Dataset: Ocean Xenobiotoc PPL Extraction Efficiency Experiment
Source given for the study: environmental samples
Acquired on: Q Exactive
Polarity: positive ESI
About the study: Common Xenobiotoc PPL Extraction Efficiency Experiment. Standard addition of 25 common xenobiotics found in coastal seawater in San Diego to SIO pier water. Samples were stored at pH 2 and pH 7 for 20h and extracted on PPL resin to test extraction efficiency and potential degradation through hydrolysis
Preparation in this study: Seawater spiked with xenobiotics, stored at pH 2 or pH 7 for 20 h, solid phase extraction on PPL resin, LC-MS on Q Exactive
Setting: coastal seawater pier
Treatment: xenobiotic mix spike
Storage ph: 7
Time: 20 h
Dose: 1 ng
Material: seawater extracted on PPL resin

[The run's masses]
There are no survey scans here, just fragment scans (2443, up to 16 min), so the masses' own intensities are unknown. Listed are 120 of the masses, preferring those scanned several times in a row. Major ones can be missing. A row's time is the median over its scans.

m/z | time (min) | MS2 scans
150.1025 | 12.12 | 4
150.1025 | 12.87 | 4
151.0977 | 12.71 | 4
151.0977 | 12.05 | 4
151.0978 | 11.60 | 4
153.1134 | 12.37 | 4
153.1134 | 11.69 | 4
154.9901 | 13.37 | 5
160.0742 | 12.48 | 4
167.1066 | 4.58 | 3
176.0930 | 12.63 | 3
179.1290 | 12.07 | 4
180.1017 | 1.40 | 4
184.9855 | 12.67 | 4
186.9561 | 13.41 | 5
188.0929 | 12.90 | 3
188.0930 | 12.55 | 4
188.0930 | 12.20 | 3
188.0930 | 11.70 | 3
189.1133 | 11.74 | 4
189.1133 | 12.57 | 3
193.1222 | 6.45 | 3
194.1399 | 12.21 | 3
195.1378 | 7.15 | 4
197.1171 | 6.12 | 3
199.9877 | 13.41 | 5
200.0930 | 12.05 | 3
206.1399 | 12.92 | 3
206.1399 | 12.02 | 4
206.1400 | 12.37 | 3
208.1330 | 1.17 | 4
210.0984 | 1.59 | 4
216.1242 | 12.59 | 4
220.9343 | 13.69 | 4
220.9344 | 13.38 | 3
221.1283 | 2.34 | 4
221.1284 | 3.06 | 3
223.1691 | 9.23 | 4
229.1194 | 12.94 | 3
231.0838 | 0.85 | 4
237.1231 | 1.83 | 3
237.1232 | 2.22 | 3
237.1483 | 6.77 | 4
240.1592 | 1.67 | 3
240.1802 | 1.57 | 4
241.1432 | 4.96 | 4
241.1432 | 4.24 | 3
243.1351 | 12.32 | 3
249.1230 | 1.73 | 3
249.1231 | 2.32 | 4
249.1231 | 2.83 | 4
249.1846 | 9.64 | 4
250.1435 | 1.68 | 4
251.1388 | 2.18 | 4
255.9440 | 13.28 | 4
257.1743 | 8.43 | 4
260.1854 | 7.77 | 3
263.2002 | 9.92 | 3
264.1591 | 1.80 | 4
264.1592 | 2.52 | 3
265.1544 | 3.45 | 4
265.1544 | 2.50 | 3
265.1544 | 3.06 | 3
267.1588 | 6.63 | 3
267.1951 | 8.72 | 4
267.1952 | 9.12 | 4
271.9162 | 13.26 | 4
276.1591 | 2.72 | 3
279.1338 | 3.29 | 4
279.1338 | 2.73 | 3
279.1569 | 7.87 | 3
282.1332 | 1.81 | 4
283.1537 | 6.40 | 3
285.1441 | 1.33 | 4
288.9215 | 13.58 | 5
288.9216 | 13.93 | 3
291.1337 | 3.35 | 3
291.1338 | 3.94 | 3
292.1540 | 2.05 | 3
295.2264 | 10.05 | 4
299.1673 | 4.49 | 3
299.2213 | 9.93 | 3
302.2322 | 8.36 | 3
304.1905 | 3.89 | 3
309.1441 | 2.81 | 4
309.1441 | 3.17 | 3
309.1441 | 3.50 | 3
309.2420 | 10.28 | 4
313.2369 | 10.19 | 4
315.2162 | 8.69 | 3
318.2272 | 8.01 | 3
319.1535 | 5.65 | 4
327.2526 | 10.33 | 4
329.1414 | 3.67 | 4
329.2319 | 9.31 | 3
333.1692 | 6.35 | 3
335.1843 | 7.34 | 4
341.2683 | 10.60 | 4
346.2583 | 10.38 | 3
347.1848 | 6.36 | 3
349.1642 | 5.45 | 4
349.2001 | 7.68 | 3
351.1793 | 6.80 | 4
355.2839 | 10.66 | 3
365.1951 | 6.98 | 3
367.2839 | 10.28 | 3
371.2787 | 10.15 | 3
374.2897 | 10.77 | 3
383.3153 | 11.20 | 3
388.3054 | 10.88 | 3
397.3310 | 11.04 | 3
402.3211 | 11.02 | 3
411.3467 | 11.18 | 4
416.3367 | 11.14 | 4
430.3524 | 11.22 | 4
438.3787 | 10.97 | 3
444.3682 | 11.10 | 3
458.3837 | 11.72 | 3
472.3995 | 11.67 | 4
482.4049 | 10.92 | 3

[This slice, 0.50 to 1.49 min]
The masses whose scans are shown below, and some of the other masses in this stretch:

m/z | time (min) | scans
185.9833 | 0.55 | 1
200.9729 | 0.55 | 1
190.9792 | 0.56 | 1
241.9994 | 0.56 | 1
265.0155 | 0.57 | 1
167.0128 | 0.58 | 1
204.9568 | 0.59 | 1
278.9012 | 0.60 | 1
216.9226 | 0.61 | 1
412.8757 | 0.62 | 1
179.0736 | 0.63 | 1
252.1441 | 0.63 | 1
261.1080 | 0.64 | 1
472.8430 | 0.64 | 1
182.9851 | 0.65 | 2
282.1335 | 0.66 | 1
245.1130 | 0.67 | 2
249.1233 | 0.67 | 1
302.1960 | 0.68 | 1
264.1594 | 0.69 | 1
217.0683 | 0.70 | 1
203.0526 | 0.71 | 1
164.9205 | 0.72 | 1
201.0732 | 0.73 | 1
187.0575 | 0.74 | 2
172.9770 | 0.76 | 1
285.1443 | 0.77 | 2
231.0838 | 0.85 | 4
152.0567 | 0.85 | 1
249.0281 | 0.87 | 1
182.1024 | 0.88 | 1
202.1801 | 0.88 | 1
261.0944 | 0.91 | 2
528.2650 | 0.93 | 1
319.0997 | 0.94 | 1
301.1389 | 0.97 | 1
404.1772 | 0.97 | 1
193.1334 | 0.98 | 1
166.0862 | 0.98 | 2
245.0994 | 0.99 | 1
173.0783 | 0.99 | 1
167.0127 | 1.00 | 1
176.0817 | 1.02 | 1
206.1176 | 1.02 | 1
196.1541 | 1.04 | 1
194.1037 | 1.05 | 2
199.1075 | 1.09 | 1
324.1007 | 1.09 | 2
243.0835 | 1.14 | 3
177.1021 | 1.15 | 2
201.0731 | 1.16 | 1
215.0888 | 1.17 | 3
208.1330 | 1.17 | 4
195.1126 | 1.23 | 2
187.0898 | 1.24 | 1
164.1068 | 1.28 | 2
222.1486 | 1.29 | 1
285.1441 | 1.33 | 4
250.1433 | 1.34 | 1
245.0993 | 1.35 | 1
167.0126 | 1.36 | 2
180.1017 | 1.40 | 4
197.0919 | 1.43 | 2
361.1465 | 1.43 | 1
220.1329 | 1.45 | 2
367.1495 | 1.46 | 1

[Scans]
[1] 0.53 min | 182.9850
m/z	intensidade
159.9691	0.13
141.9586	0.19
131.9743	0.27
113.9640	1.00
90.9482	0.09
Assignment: Likely inorganic or metal-containing ion.

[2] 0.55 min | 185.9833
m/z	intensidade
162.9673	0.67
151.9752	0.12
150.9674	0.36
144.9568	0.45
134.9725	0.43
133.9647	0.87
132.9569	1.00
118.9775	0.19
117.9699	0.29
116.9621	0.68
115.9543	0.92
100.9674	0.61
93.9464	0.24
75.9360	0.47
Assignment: Likely inorganic or metal-containing ion.

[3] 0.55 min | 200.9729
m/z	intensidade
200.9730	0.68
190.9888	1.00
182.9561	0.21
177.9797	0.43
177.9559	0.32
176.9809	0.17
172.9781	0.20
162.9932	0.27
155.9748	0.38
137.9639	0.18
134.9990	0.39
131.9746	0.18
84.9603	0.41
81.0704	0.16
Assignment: Precursor loses CO to 172.9781. No formula scored well. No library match.

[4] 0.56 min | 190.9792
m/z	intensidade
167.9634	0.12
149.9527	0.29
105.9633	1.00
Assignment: Likely inorganic or metal-containing ion. This scan alone may not settle the call.

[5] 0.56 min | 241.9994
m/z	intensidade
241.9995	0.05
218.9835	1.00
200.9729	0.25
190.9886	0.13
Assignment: Likely inorganic or metal-containing ion.

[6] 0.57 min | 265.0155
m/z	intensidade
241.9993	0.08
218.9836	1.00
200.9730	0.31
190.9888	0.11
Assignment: Likely metal adduct ion.

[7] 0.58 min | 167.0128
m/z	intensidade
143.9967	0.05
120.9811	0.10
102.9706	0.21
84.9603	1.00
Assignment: Likely inorganic or metal-containing ion.

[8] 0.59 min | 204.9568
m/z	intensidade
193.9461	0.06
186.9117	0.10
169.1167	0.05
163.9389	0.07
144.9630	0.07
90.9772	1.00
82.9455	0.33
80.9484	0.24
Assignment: Likely inorganic or metal-containing ion.

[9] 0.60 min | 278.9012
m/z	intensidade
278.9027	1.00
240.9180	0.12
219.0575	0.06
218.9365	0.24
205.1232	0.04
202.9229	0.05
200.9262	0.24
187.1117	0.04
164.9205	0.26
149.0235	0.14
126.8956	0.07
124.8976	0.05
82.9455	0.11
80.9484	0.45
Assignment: Likely inorganic or metal-containing ion. This scan alone may not settle the call.

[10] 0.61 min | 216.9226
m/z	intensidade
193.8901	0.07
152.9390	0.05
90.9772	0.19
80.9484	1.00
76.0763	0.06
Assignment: Likely inorganic or metal-containing ion.

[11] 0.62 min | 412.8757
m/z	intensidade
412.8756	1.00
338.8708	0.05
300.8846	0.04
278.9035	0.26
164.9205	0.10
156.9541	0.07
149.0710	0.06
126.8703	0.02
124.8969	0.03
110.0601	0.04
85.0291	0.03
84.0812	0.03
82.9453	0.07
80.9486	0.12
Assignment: Likely inorganic or metal-containing ion.

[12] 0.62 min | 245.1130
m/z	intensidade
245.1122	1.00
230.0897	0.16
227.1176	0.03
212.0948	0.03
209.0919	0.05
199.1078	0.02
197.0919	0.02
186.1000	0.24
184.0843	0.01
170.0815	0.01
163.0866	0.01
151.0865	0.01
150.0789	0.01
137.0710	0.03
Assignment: [M+H]+ of C10H16N2O5, probably Palythine, COC1=C(NCC(=O)O)CC(O)(CO)CC1=N.
Peak formulas, by exact mass: 137.0710 C7H9N2O+ | 151.0865 C8H11N2O+ (loss of C2H6O4) | 163.0866 C9H11N2O+ | 170.0815 C8H12NO3+ (*C1=C(OC)C(=N)CC(O)(CO)C1) | 197.0919 C9H13N2O3+ (loss of CH4O2) | 199.1078 C9H15N2O3+ (loss of CH2O2) | 209.0919 C10H13N2O3+ (loss of 2 H2O) | 230.0897 C9H14N2O5+• | 245.1122 C10H17N2O5+ precursor
Structure candidates for C10H16N2O5 [M+H]+, most likely first: Palythine, COC1=C(NCC(=O)O)CC(O)(CO)CC1=N, p=78% | other, p=22%

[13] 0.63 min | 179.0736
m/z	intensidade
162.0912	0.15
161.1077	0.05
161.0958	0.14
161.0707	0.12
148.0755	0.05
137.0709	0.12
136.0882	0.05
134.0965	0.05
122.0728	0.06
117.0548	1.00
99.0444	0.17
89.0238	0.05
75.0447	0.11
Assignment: Small ions: 117.0548 C5H9O3+. Formula candidates: C7H15O3S+ 0.42. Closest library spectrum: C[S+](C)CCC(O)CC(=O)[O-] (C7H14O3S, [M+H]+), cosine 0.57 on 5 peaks; too weak to name it.

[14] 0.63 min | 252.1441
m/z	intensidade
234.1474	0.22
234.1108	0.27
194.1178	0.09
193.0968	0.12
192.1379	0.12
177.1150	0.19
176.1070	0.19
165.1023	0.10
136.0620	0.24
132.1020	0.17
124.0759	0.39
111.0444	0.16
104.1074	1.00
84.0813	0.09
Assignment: Likely formula C10H22NO6 ([M]+, ion C10H22NO6+). This scan alone may not settle the call.
Peak formulas, by exact mass: 84.0813 C5H10N+ | 104.1074 C5H14NO+ | 111.0444 C6H7O2+ | 124.0759 C7H10NO+ | 132.1020 C6H14NO2+
Structure candidates for C10H22NO6 [M]+, most likely first: C[N+](C)(C)CCOC(=O)C(O)C(O)C(O)CO (in silico), p=14% | other, p=86%

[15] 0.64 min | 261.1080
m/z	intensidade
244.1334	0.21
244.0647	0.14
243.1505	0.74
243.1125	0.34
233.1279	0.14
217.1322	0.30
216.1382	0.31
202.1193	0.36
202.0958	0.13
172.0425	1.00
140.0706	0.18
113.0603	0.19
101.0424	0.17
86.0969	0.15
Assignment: Small ions: 140.0706 C7H10NO2+, 113.0603 C6H9O2+, 86.0969 C5H12N+. Often a marker: 86.0969 (leucine or isoleucine immonium); isomers are possible. No formula scored well. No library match.

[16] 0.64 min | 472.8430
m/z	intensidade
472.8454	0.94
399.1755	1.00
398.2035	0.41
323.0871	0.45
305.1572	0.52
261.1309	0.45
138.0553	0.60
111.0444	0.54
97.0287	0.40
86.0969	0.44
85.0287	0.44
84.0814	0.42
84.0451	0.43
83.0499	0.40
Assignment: Small ions: 138.0553 C7H8NO2+, 111.0444 C6H7O2+, 97.0287 C5H5O2+, 86.0969 C5H12N+, 85.0287 C4H5O2+, 84.0814 C5H10N+. Often a marker: 86.0969 (leucine or isoleucine immonium), 84.0814 (lysine or pipecolate immonium); isomers are possible. No formula scored well. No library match.

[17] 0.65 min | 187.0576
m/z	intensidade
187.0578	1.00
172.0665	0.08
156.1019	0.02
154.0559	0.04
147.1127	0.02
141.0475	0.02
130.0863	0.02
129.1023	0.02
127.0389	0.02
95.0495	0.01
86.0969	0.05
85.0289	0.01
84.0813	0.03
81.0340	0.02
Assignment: No formula scored well. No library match.

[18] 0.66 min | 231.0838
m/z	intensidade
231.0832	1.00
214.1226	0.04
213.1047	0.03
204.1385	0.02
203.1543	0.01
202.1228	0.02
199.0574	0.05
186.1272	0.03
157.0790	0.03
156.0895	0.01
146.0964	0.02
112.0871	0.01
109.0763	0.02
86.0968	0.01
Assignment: Precursor loses CH4O to 199.0574. Small ions: 112.0871 C5H10N3+, 109.0763 C6H9N2+. No formula scored well. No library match.

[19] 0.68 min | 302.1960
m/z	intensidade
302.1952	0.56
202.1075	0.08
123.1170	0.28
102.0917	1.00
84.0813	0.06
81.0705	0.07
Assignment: Tentatively CC1(C)CC(OC(=O)CCC(=O)O)CC(C)(C)N1CCO or a related isomer (C15H27NO5, [M+H]+).
Peak formulas, by exact mass: 81.0705 C6H9+ | 84.0813 C5H10N+ | 102.0917 C5H12NO+ | 123.1170 C9H15+ | 202.1075 C9H16NO4+ | 302.1952 C15H28NO5+ precursor
Structure candidates for C15H27NO5 [M+H]+, most likely first: CC1(C)CC(OC(=O)CCC(=O)O)CC(C)(C)N1CCO, p=38% | CC1(C)CC(O)CC(C)(C)N1CCOC(=O)CCC(=O)O, p=5% | CCON1C(C)(C)CC(OC(=O)CCC(=O)O)CC1(C)C, p=4% | CC(O)N1C(C)(C)CC(OC(=O)CCC(=O)O)CC1(C)C, p=3% | other, p=50%

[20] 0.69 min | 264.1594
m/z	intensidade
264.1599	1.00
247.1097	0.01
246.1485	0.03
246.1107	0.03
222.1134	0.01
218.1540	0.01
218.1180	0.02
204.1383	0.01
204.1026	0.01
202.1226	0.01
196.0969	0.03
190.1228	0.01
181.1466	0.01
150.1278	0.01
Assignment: Tentative composition C15H22NO3+. Another ion of the same compound would help confirm this.
Peak formulas, by exact mass: 150.1278 C10H16N+ | 190.1228 C12H16NO+ (loss of C3H6O2) | 196.0969 C10H14NO3+ (loss of C5H8) | 202.1226 C13H16NO+ (loss of C2H6O2) | 204.1026 C12H14NO2+ (loss of C3H8O) | 204.1383 C13H18NO+ (loss of C2H4O2) | 218.1180 C13H16NO2+ (loss of C2H6O) | 218.1540 C14H20NO+ (loss of CH2O2) | 222.1134 C12H16NO3+ (loss of C3H6) | 246.1485 C15H20NO2+ (loss of H2O) | 264.1599 C15H22NO3+ precursor

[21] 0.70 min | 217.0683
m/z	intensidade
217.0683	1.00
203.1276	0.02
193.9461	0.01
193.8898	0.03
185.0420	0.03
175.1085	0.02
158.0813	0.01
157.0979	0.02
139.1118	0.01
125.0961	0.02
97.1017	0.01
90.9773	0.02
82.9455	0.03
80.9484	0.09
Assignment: Tentative composition C7H14NaO6+. This scan alone may not settle the call.

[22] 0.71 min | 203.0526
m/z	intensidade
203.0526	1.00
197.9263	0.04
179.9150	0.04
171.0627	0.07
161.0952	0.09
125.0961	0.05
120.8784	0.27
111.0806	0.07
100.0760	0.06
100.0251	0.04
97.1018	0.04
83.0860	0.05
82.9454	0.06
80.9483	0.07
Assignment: Tentative composition C6H12NaO6+. This scan alone may not settle the call.

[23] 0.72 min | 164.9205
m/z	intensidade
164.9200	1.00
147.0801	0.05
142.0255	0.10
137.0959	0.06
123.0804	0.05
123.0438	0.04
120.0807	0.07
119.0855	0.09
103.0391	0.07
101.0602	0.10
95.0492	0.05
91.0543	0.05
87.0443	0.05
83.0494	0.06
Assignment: No formula scored well. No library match.

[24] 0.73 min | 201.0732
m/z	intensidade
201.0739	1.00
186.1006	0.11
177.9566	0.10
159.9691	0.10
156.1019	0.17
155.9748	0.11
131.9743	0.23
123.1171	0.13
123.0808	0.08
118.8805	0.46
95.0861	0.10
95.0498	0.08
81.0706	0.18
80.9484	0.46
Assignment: Tentative composition C7H14NaO5+. This scan alone may not settle the call.

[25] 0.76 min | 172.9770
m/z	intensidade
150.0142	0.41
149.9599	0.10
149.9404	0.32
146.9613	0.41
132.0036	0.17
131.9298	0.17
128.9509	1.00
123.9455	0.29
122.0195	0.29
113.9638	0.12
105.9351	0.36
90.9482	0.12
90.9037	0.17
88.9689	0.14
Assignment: Likely inorganic or metal-containing ion.

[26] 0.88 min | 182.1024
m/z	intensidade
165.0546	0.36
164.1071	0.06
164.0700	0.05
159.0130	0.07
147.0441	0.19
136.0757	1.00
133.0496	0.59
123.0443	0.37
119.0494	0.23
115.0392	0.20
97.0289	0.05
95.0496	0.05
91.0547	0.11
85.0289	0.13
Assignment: Likely formula C6H12O5 ([M+NH4]+, ion C6H16NO5+). Much of the strong signal is not assigned to this ion.

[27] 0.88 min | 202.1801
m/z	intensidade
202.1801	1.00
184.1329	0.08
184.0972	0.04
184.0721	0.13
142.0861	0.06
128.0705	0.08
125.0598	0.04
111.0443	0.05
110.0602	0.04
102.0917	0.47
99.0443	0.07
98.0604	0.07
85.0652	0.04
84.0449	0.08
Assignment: Tentative composition C11H24NO2+.
Peak formulas, by exact mass: 84.0449 C4H6NO+ | 85.0652 C5H9O+ | 98.0604 C5H8NO+ | 99.0443 C5H7O2+ | 102.0917 C5H12NO+ | 202.1801 C11H24NO2+ precursor

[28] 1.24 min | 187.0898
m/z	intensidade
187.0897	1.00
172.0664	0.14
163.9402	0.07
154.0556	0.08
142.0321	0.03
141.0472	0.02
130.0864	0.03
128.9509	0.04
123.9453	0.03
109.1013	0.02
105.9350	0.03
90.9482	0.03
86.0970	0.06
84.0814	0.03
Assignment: Precursor loses C2H7N to 142.0321, C2H6O to 141.0472. Small ions: 109.1013 C8H13+, 86.0970 C5H12N+. Often a marker: 86.0970 (leucine or isoleucine immonium); isomers are possible. No formula scored well. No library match.

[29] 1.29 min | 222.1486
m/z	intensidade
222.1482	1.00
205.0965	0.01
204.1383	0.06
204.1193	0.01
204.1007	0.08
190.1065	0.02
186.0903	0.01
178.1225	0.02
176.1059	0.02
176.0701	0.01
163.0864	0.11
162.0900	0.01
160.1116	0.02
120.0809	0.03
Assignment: Tentative composition C13H20NO2+.

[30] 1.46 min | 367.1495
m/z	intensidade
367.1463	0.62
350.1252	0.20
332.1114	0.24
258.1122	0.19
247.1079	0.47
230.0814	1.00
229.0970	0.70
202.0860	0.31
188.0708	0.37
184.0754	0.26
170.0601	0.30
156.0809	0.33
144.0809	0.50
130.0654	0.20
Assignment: Formula candidates: C17H23N2O7+ 0.93. Top candidate: [M+H]+ of C17H22N2O7. If C17H23N2O7+: peaks explained: 258.1122 C15H16NO3+, 247.1079 C13H15N2O3+, 230.0814 C13H12NO3+, 229.0970 C13H13N2O2+, 202.0860 C12H12NO2+, 188.0708 C11H10NO2+, 184.0754 C12H10NO+, 170.0601 C11H8NO+, 156.0809 C11H10N+, 144.0809 C10H10N+, 130.0654 C9H8N+. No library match.

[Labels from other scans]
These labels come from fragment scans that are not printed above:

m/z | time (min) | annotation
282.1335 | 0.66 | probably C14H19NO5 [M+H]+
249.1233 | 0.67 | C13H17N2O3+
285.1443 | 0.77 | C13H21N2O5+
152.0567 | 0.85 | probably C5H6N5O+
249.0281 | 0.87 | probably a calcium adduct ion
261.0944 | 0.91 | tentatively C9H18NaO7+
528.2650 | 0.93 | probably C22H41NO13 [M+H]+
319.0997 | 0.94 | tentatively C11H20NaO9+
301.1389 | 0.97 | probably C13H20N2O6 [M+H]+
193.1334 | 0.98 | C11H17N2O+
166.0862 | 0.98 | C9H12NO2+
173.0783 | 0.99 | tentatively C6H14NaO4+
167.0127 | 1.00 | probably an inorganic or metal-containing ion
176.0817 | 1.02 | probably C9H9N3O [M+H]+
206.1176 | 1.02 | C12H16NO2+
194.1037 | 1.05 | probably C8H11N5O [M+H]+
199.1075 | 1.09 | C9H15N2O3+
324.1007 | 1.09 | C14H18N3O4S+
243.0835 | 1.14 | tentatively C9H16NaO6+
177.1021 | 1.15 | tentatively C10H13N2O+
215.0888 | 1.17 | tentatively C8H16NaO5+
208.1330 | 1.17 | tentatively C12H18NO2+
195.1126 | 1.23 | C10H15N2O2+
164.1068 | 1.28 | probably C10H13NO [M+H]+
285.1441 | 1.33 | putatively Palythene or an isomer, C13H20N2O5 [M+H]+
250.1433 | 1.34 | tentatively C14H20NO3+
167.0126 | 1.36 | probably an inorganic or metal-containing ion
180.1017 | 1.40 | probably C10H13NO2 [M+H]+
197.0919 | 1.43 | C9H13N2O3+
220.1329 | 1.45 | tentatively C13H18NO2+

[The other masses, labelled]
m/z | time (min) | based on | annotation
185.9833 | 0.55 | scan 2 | probably an inorganic or metal-containing ion
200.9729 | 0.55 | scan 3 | unknown
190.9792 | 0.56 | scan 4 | probably an inorganic or metal-containing ion
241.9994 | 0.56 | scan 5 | probably an inorganic or metal-containing ion
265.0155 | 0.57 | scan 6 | probably a metal adduct ion
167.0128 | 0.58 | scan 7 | probably an inorganic or metal-containing ion
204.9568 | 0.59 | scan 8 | probably an inorganic or metal-containing ion
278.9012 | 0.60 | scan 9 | probably an inorganic or metal-containing ion
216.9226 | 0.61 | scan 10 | probably an inorganic or metal-containing ion
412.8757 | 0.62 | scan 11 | probably an inorganic or metal-containing ion
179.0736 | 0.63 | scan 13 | unknown
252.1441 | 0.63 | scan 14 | probably C10H22NO6 [M]+
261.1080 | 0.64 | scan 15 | unknown
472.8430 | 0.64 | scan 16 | unknown
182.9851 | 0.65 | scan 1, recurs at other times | probably an inorganic or metal-containing ion (perhaps background, or a peak's tail)
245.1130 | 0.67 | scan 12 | likely Palythine, C10H16N2O5 [M+H]+
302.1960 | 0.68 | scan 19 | tentatively CC1(C)CC(OC(=O)CCC(=O)O)CC(C)(C)N1CCO or an isomer, C15H27NO5 [M+H]+, usually a lab contaminant
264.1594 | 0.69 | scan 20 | tentatively C15H22NO3+
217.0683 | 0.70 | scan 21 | tentatively C7H14NaO6+
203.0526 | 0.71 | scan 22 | tentatively C6H12NaO6+
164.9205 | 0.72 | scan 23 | unknown
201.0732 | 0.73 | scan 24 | tentatively C7H14NaO5+
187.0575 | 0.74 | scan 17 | unknown
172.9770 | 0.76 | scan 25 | probably an inorganic or metal-containing ion
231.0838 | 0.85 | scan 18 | unknown
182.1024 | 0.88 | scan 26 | probably C6H12O5 [M+NH4]+ (the spectrum may be mixed)
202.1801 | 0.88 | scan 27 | tentatively C11H24NO2+
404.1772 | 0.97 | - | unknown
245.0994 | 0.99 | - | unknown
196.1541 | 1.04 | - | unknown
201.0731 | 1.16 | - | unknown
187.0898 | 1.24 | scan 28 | unknown
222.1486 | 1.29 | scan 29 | tentatively C13H20NO2+
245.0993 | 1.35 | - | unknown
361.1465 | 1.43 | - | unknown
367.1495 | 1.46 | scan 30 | unknown